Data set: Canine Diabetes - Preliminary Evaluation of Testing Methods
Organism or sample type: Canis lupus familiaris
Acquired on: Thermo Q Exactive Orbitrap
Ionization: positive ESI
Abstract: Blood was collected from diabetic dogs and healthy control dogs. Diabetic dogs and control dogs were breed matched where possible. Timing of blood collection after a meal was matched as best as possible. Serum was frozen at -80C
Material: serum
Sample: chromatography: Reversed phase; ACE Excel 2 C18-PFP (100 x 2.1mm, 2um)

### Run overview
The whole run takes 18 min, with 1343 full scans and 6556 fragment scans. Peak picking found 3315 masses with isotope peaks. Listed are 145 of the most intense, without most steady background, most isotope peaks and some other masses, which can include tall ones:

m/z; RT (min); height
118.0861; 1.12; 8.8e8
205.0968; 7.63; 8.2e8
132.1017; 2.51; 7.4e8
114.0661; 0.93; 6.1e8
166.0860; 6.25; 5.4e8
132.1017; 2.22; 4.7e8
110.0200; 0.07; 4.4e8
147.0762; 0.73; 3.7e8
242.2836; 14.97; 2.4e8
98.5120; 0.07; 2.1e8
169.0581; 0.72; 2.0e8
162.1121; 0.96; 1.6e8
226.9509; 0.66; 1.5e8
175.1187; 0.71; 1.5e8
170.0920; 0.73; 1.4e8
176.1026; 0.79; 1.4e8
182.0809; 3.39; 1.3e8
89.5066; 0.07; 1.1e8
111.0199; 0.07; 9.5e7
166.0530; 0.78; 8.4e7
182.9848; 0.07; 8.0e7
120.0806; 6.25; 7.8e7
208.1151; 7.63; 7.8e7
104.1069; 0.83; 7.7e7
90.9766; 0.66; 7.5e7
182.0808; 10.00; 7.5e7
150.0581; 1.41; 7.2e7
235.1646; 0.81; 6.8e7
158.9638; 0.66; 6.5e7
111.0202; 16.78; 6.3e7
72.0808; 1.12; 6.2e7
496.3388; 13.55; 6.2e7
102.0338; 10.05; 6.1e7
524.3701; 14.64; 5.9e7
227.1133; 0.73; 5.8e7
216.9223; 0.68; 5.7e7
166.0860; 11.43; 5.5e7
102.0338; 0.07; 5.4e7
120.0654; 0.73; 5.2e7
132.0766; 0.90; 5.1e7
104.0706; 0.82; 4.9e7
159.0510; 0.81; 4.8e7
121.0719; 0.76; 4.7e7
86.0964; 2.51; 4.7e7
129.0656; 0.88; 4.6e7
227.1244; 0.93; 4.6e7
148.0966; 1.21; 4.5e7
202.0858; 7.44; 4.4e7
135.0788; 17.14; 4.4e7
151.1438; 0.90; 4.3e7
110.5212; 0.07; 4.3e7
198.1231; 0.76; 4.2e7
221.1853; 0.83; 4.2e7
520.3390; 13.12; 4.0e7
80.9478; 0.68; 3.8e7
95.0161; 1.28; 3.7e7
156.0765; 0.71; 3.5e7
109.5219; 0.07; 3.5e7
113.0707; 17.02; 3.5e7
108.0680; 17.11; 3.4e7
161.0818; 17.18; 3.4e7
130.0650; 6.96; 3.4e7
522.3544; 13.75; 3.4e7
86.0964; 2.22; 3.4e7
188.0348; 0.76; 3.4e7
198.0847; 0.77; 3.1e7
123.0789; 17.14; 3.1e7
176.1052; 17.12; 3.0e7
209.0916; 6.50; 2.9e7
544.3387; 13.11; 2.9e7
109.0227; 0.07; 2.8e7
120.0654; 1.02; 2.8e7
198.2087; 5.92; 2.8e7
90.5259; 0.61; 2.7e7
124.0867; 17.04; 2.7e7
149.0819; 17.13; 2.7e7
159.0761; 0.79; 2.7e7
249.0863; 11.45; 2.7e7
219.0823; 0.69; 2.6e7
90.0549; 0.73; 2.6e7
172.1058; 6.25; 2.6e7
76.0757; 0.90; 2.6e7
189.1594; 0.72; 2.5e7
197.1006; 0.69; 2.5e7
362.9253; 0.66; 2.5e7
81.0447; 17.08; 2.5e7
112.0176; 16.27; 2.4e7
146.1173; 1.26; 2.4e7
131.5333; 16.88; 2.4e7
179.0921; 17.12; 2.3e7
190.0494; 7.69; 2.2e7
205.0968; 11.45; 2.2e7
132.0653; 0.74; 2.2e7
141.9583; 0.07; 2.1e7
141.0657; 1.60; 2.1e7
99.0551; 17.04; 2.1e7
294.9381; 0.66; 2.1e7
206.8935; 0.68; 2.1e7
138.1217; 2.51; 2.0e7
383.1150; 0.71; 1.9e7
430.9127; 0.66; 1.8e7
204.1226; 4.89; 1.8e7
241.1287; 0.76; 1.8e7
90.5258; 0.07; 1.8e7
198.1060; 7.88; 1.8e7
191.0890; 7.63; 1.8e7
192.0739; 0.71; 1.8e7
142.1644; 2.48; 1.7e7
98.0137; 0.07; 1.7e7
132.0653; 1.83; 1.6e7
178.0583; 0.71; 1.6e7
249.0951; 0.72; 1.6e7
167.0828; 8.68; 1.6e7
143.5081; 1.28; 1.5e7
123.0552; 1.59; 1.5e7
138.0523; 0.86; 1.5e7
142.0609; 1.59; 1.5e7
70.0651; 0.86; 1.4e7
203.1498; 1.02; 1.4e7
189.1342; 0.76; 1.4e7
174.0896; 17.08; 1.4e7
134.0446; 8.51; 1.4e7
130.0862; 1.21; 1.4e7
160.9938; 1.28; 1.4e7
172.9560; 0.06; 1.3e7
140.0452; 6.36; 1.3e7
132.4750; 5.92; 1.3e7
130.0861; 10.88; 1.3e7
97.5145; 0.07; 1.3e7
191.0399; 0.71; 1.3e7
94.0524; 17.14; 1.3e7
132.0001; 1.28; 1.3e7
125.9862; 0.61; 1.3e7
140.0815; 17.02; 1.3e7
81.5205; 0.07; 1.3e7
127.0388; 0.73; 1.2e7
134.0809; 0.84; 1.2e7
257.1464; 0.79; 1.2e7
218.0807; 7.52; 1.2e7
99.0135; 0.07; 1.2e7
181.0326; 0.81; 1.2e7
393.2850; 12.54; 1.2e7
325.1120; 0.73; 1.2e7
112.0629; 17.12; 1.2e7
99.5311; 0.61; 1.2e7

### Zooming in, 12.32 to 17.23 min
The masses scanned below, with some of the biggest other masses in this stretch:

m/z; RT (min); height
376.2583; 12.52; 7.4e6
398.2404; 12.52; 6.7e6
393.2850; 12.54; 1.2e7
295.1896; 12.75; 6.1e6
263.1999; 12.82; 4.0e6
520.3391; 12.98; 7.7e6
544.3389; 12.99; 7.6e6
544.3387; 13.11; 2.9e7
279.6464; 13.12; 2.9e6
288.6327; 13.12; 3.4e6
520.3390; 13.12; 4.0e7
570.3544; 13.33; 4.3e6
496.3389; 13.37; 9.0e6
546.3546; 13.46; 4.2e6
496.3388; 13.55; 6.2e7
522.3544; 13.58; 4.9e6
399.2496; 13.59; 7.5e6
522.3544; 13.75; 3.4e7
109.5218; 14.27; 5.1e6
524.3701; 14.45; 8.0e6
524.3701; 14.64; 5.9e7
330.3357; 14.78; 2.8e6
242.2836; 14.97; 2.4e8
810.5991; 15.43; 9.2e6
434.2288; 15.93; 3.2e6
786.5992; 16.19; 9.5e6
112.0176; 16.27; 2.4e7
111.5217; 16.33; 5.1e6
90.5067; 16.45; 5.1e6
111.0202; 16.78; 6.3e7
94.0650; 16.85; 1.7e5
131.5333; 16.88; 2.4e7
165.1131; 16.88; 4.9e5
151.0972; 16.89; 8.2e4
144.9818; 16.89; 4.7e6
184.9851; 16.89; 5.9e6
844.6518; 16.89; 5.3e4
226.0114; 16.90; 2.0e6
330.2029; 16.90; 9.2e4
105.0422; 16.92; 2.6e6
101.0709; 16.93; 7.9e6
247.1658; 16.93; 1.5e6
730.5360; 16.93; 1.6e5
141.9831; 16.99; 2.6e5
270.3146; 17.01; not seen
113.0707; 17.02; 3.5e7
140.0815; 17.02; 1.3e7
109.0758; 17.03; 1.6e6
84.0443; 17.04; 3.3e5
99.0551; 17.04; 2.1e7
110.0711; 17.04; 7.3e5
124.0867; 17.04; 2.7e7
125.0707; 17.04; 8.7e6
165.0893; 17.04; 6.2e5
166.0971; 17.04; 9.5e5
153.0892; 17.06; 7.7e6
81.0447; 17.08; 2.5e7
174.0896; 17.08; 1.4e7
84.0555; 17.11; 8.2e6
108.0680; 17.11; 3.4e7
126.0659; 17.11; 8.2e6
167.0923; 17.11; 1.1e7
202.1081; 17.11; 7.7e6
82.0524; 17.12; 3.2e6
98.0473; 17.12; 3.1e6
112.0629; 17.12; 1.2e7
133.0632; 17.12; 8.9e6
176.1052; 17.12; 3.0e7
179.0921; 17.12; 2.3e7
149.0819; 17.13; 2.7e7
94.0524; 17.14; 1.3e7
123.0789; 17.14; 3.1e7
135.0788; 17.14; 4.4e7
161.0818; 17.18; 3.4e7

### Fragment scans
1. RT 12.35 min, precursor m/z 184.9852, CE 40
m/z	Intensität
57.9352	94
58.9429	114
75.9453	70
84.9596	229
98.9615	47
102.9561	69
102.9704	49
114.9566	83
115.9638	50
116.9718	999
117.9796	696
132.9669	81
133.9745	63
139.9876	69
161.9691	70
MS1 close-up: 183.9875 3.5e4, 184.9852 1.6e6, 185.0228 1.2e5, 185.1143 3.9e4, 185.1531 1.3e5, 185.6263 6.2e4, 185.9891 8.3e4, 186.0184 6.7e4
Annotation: Reads as inorganic or metal-containing ion.

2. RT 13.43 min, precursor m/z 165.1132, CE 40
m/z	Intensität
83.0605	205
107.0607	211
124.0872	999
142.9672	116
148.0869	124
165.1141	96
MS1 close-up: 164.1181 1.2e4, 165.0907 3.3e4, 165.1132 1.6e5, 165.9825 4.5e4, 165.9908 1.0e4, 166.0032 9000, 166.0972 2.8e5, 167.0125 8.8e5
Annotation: Ion formula C8H13N4+; adduct and structure open.
Annotated peaks: 83.0605 C4H7N2+ (loss of C4H6N2) | 107.0607 C6H7N2+ (loss of C2H6N2) | 124.0872 C6H10N3+ (loss of C2H3N) | 148.0869 C8H10N3+ (loss of NH3) | 165.1141 C8H13N4+ precursor

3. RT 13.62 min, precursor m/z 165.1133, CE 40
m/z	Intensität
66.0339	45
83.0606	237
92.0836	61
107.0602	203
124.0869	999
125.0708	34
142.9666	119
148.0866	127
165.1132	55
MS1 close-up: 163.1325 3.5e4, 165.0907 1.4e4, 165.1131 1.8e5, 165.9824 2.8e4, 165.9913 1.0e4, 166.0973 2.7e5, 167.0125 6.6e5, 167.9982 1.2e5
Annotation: Ion formula C8H13N4+; adduct and structure open.
Annotated peaks: 66.0339 C4H4N+ (loss of C4H9N3) | 83.0606 C4H7N2+ (loss of C4H6N2) | 107.0602 C6H7N2+ (loss of C2H6N2) | 124.0869 C6H10N3+ (loss of C2H3N) | 148.0866 C8H10N3+ (loss of NH3) | 165.1132 C8H13N4+ precursor

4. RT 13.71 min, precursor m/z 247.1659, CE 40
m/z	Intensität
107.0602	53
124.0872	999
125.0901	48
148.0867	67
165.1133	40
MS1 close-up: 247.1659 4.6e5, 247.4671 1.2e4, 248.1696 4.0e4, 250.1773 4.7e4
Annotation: Tentative composition C12H19N6+.
Annotated peaks: 107.0602 C6H7N2+ | 124.0872 C6H10N3+ | 148.0867 C8H10N3+ (loss of C4H9N3) | 165.1133 C8H13N4+ (loss of C4H6N2)

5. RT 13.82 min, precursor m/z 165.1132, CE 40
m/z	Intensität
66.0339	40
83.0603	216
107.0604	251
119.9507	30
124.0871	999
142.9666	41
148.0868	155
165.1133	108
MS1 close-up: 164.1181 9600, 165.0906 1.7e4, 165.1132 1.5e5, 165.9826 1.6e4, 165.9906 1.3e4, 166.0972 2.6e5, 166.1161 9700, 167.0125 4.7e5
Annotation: Ion formula C8H13N4+; adduct and structure open.
Annotated peaks: 66.0339 C4H4N+ (loss of C4H9N3) | 83.0603 C4H7N2+ (loss of C4H6N2) | 107.0604 C6H7N2+ (loss of C2H6N2) | 124.0871 C6H10N3+ (loss of C2H3N) | 148.0868 C8H10N3+ (loss of NH3) | 165.1133 C8H13N4+ precursor

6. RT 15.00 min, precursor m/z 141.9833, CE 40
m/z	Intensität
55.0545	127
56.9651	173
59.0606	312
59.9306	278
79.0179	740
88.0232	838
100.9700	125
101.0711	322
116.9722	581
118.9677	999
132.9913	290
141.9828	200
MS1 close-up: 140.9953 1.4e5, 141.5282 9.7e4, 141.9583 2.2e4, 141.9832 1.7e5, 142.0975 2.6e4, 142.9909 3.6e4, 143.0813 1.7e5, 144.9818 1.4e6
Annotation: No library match. No confident formula.

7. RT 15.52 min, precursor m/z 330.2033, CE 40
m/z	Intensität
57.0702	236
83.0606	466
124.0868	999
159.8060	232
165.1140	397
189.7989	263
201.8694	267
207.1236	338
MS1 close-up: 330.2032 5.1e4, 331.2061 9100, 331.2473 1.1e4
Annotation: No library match. No confident formula.

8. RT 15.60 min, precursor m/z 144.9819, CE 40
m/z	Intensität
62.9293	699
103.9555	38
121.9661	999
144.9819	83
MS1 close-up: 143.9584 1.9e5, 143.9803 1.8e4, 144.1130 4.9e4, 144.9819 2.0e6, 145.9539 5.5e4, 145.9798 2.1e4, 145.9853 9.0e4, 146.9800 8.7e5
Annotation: Reads as inorganic or metal-containing ion.

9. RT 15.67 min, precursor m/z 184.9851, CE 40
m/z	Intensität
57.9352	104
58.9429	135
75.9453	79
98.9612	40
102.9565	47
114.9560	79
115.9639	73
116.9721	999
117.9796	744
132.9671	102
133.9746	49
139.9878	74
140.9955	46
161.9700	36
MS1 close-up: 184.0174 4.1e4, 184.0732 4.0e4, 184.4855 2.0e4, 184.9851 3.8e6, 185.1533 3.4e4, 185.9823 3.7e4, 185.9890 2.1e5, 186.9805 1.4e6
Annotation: Reads as inorganic or metal-containing ion.

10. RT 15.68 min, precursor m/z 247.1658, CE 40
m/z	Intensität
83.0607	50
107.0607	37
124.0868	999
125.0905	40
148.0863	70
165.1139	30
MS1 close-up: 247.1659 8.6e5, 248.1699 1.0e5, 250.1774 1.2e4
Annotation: Tentative composition C12H19N6+.
Annotated peaks: 83.0607 C4H7N2+ | 124.0868 C6H10N3+ | 148.0863 C8H10N3+ (loss of C4H9N3)

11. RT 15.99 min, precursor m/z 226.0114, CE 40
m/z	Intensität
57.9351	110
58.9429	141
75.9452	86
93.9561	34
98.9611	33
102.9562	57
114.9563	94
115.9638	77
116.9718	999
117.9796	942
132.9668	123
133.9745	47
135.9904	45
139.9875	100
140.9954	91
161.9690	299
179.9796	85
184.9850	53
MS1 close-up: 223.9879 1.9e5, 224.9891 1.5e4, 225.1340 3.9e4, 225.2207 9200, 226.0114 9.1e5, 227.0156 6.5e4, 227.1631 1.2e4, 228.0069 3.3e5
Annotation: Reads as inorganic or metal-containing ion.

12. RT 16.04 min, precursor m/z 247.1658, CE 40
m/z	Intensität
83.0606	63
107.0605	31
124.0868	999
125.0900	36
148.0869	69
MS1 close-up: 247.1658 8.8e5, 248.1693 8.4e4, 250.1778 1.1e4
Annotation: Tentative composition C12H19N6+.
Annotated peaks: 83.0606 C4H7N2+ | 124.0868 C6H10N3+ | 148.0869 C8H10N3+ (loss of C4H9N3)

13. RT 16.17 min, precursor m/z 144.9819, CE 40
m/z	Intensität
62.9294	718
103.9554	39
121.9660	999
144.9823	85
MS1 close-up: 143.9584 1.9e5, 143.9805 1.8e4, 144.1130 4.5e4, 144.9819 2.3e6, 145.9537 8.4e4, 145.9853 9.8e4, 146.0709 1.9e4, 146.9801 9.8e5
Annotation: Reads as inorganic or metal-containing ion.

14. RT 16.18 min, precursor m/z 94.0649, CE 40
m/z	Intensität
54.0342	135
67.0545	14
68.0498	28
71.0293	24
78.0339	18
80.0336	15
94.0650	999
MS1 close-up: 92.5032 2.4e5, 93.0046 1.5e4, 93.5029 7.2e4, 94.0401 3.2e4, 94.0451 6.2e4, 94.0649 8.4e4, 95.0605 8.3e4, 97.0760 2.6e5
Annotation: C6H8N+; most likely C6H7N as [M+H]+. No structure assigned. The spectrum may be mixed.
Annotated peaks: 54.0342 C3H4N+ (loss of C3H4) | 67.0545 C5H7+ (loss of HCN) | 68.0498 C4H6N+ (loss of C2H2) | 78.0339 C5H4N+ (loss of CH4) | 94.0650 C6H8N+ precursor

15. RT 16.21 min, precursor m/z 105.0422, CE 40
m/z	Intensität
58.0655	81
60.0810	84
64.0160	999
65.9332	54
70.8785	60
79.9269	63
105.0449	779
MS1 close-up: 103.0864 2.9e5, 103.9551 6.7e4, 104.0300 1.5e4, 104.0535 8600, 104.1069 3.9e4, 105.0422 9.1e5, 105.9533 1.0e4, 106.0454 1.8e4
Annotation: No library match. No confident formula.

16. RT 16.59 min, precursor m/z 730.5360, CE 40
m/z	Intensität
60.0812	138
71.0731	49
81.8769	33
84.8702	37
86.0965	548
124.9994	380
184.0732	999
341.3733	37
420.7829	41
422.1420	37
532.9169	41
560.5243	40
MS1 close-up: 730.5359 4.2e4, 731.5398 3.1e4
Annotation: Lipid: PC 32:2 (C40H76NO8P, [M+H]+).
Annotated peaks: 60.0812 C3H10N+ | 86.0965 C5H12N+ | 124.9994 C2H6O4P+ | 184.0732 C5H15NO4P+ | 560.5243 C33H70NO5+

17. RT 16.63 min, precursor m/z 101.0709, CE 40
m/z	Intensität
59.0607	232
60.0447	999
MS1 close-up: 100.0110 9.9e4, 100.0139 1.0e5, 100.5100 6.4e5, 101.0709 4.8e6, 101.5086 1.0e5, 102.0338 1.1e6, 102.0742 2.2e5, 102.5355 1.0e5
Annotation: Ion formula C4H9N2O+; adduct and structure open.
Annotated peaks: 59.0607 C2H7N2+ (loss of C2H2O) | 60.0447 C2H6NO+ (loss of C2H3N)

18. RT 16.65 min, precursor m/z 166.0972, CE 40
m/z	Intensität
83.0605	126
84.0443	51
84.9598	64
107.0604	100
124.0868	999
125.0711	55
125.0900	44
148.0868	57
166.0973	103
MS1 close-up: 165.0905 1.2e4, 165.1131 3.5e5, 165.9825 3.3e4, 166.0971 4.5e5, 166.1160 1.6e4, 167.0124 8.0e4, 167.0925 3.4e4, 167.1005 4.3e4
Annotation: C8H12N3O+; most likely C8H11N3O as [M+H]+. No structure assigned.
Annotated peaks: 83.0605 C4H7N2+ (loss of C4H5NO) | 84.0443 C4H6NO+ (loss of C4H6N2) | 107.0604 C6H7N2+ (loss of C2H5NO) | 124.0868 C6H10N3+ (loss of C2H2O) | 125.0711 C6H9N2O+ (loss of C2H3N) | 148.0868 C8H10N3+ (loss of H2O) | 166.0973 C8H12N3O+ precursor

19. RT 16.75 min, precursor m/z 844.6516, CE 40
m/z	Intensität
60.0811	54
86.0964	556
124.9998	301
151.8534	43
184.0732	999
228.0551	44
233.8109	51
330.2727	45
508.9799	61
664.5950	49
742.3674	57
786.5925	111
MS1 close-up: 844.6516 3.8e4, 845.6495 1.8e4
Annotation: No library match. No confident formula.

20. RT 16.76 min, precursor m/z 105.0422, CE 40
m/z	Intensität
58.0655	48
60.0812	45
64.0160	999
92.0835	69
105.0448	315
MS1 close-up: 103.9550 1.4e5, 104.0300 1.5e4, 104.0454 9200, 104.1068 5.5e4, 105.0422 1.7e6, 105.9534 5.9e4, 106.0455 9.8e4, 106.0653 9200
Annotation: Ion formula C4H6N2Na+; adduct and structure open. Another ion of the same compound would help confirm this.
Annotated peaks: 64.0160 C2H3NNa+ (loss of C2H3N)

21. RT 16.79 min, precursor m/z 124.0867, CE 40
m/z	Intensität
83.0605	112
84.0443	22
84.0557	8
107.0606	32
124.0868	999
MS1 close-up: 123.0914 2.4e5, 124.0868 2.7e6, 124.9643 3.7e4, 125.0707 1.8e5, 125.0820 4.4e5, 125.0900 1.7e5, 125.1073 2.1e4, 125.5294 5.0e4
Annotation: Ion formula C6H10N3+; adduct and structure open.
Annotated peaks: 83.0605 C4H7N2+ (loss of C2H3N) | 84.0557 C3H6N3+ (loss of C3H4) | 107.0606 C6H7N2+ (loss of NH3) | 124.0868 C6H10N3+ precursor

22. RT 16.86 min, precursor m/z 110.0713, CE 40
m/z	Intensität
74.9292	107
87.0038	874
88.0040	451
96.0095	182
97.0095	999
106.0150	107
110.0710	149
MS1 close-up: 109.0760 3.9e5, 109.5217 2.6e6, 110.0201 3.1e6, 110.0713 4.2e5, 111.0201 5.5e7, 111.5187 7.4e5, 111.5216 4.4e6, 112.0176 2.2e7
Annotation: C5H8N3+; most likely C5H7N3 as [M+H]+. No structure assigned. Some main peaks are unassigned, so the spectrum may be mixed. The spectrum may be mixed.

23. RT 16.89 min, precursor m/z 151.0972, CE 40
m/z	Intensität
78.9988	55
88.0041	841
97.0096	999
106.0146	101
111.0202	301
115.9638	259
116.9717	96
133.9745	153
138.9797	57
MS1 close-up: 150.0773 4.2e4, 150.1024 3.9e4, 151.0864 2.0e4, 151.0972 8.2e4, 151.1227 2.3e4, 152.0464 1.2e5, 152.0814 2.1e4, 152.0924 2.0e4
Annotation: Tentative composition C7H11N4+. Another ion of the same compound would help confirm this. Some main peaks are unassigned, so the spectrum may be mixed.

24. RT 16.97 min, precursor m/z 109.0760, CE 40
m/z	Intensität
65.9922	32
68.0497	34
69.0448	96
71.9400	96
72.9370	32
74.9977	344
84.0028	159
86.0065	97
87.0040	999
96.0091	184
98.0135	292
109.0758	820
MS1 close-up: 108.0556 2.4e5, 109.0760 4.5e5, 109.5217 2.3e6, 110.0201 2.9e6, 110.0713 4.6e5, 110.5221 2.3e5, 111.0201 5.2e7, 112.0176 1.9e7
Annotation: Tentative composition C6H9N2+. The call may need more than this one scan. Some main peaks are unassigned, so the spectrum may be mixed. The spectrum may be mixed.

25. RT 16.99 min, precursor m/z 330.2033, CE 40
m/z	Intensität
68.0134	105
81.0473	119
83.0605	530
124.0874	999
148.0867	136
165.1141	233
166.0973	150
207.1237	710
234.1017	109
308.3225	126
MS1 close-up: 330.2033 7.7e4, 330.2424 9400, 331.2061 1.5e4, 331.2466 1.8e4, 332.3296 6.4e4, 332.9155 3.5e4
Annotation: Tentative composition C16H24N7O+. Another ion of the same compound would help confirm this.
Annotated peaks: 68.0134 C3H2NO+ | 83.0605 C4H7N2+ | 124.0874 C6H10N3+ | 148.0867 C8H10N3+ | 165.1141 C8H13N4+ | 166.0973 C8H12N3O+ | 207.1237 C10H15N4O+

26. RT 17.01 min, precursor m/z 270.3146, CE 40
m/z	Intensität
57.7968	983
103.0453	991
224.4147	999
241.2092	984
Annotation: Tentative composition C18H40N+. This scan alone may not settle the call. Some main peaks are unassigned, so the spectrum may be mixed.

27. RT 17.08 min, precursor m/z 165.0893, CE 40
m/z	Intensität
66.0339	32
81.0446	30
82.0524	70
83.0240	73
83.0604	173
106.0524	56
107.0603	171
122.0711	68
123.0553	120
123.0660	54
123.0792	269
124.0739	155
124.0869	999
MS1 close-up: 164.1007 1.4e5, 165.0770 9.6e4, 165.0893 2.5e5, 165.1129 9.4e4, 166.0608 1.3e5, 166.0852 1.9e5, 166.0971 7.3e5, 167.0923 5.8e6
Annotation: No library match. No confident formula. Mass differences fit C2H2O to 123.0792.

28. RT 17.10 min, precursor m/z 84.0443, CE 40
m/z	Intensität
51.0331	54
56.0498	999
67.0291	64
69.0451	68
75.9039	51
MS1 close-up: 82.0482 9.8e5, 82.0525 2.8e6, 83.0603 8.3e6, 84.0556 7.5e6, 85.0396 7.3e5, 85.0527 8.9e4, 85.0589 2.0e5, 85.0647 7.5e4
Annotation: C4H6NO+; most likely C4H5NO as [M+H]+. No structure assigned. The spectrum may be mixed.
Annotated peaks: 56.0498 C3H6N+ (loss of CO)

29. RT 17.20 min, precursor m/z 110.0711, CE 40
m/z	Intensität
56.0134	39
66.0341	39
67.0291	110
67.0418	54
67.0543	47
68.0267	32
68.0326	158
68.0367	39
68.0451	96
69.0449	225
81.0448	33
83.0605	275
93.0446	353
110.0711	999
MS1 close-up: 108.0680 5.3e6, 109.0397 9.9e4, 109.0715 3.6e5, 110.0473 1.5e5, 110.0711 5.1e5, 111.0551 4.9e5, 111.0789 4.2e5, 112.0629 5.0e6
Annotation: Ion formula C5H8N3+; adduct and structure open.
Annotated peaks: 66.0341 C4H4N+ (loss of CH4N2) | 67.0291 C3H3N2+ (loss of C2H5N) | 69.0449 C3H5N2+ (loss of C2H3N) | 81.0448 C4H5N2+ (loss of CH3N) | 83.0605 C4H7N2+ (loss of HCN) | 93.0446 C5H5N2+ (loss of NH3) | 110.0711 C5H8N3+ precursor

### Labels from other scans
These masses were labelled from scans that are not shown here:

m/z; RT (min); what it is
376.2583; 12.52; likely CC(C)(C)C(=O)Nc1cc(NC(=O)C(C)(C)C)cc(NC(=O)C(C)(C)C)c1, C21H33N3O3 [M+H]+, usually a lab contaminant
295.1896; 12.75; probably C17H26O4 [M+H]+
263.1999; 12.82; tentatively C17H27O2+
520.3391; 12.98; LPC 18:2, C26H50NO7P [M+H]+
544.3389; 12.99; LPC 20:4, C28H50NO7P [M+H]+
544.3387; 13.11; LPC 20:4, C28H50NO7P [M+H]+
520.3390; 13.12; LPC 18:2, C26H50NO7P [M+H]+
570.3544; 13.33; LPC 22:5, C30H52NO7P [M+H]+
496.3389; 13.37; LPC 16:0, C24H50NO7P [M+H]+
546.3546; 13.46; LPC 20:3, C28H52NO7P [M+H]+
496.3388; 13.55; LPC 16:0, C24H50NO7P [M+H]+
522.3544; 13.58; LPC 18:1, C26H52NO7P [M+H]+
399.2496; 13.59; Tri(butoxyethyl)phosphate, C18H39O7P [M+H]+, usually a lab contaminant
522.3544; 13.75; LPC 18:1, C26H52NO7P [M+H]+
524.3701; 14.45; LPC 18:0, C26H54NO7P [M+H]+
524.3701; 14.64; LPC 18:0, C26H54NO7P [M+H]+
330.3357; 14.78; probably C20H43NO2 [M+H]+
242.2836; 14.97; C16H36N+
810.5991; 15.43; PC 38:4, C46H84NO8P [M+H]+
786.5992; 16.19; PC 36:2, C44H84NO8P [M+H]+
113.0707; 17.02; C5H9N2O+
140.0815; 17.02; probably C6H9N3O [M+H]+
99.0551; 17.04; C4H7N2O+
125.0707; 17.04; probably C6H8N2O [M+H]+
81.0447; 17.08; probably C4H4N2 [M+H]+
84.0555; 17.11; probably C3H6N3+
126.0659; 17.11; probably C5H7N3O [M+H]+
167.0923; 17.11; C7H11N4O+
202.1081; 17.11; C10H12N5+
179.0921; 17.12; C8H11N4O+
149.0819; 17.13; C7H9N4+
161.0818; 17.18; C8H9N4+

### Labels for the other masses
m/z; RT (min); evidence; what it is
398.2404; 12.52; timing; probably [M+Na]+ of the molecule that gives 376.2583 (C21H33N3O3), usually a lab contaminant
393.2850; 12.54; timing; probably [M+NH4]+ of the molecule that gives 376.2583 (C21H33N3O3), usually a lab contaminant
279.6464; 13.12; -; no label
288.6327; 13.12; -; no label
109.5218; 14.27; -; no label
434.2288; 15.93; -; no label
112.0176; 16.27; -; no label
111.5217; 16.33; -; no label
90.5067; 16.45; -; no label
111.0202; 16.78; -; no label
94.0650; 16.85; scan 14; probably C6H7N [M+H]+ (the spectrum may be mixed)
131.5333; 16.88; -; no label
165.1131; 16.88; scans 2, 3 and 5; C8H13N4+
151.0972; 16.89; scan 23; tentatively C7H11N4+ (the spectrum may be mixed)
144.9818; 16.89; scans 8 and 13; probably an inorganic or metal-containing ion
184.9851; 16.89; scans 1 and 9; probably an inorganic or metal-containing ion
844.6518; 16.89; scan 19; no label
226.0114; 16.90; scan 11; probably an inorganic or metal-containing ion
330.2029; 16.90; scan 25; tentatively C16H24N7O+
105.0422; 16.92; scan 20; probably C4H6N2Na+
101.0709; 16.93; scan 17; C4H9N2O+
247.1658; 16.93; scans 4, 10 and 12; tentatively C12H19N6+
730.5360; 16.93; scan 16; PC 32:2, C40H76NO8P [M+H]+
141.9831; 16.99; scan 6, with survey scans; probably an isotope peak of 139.9876
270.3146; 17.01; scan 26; tentatively C18H40N+ (the spectrum may be mixed) (not in the survey scan, so doubtful)
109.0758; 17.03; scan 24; tentatively C6H9N2+ (the spectrum may be mixed)
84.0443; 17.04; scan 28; probably C4H5NO [M+H]+ (the spectrum may be mixed)
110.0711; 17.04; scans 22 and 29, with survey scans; probably an isotope peak of 108.0680, and not the ion that its scan alone suggests
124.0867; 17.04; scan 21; C6H10N3+
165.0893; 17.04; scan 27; no label
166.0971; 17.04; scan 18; probably C8H11N3O [M+H]+
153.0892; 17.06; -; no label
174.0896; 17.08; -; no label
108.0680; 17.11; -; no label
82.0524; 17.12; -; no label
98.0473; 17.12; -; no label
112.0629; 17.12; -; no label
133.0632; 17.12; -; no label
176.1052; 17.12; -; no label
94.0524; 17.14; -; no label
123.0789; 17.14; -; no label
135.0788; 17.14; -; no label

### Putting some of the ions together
- At 12.52 min, 3 masses probably come from one molecule, likely CC(C)(C)C(=O)Nc1cc(NC(=O)C(C)(C)C)cc(NC(=O)C(C)(C)C)c1 (C21H33N3O3), usually a lab contaminant: 376.2583 [M+H]+, 398.2404 [M+Na]+ and 393.2850 [M+NH4]+.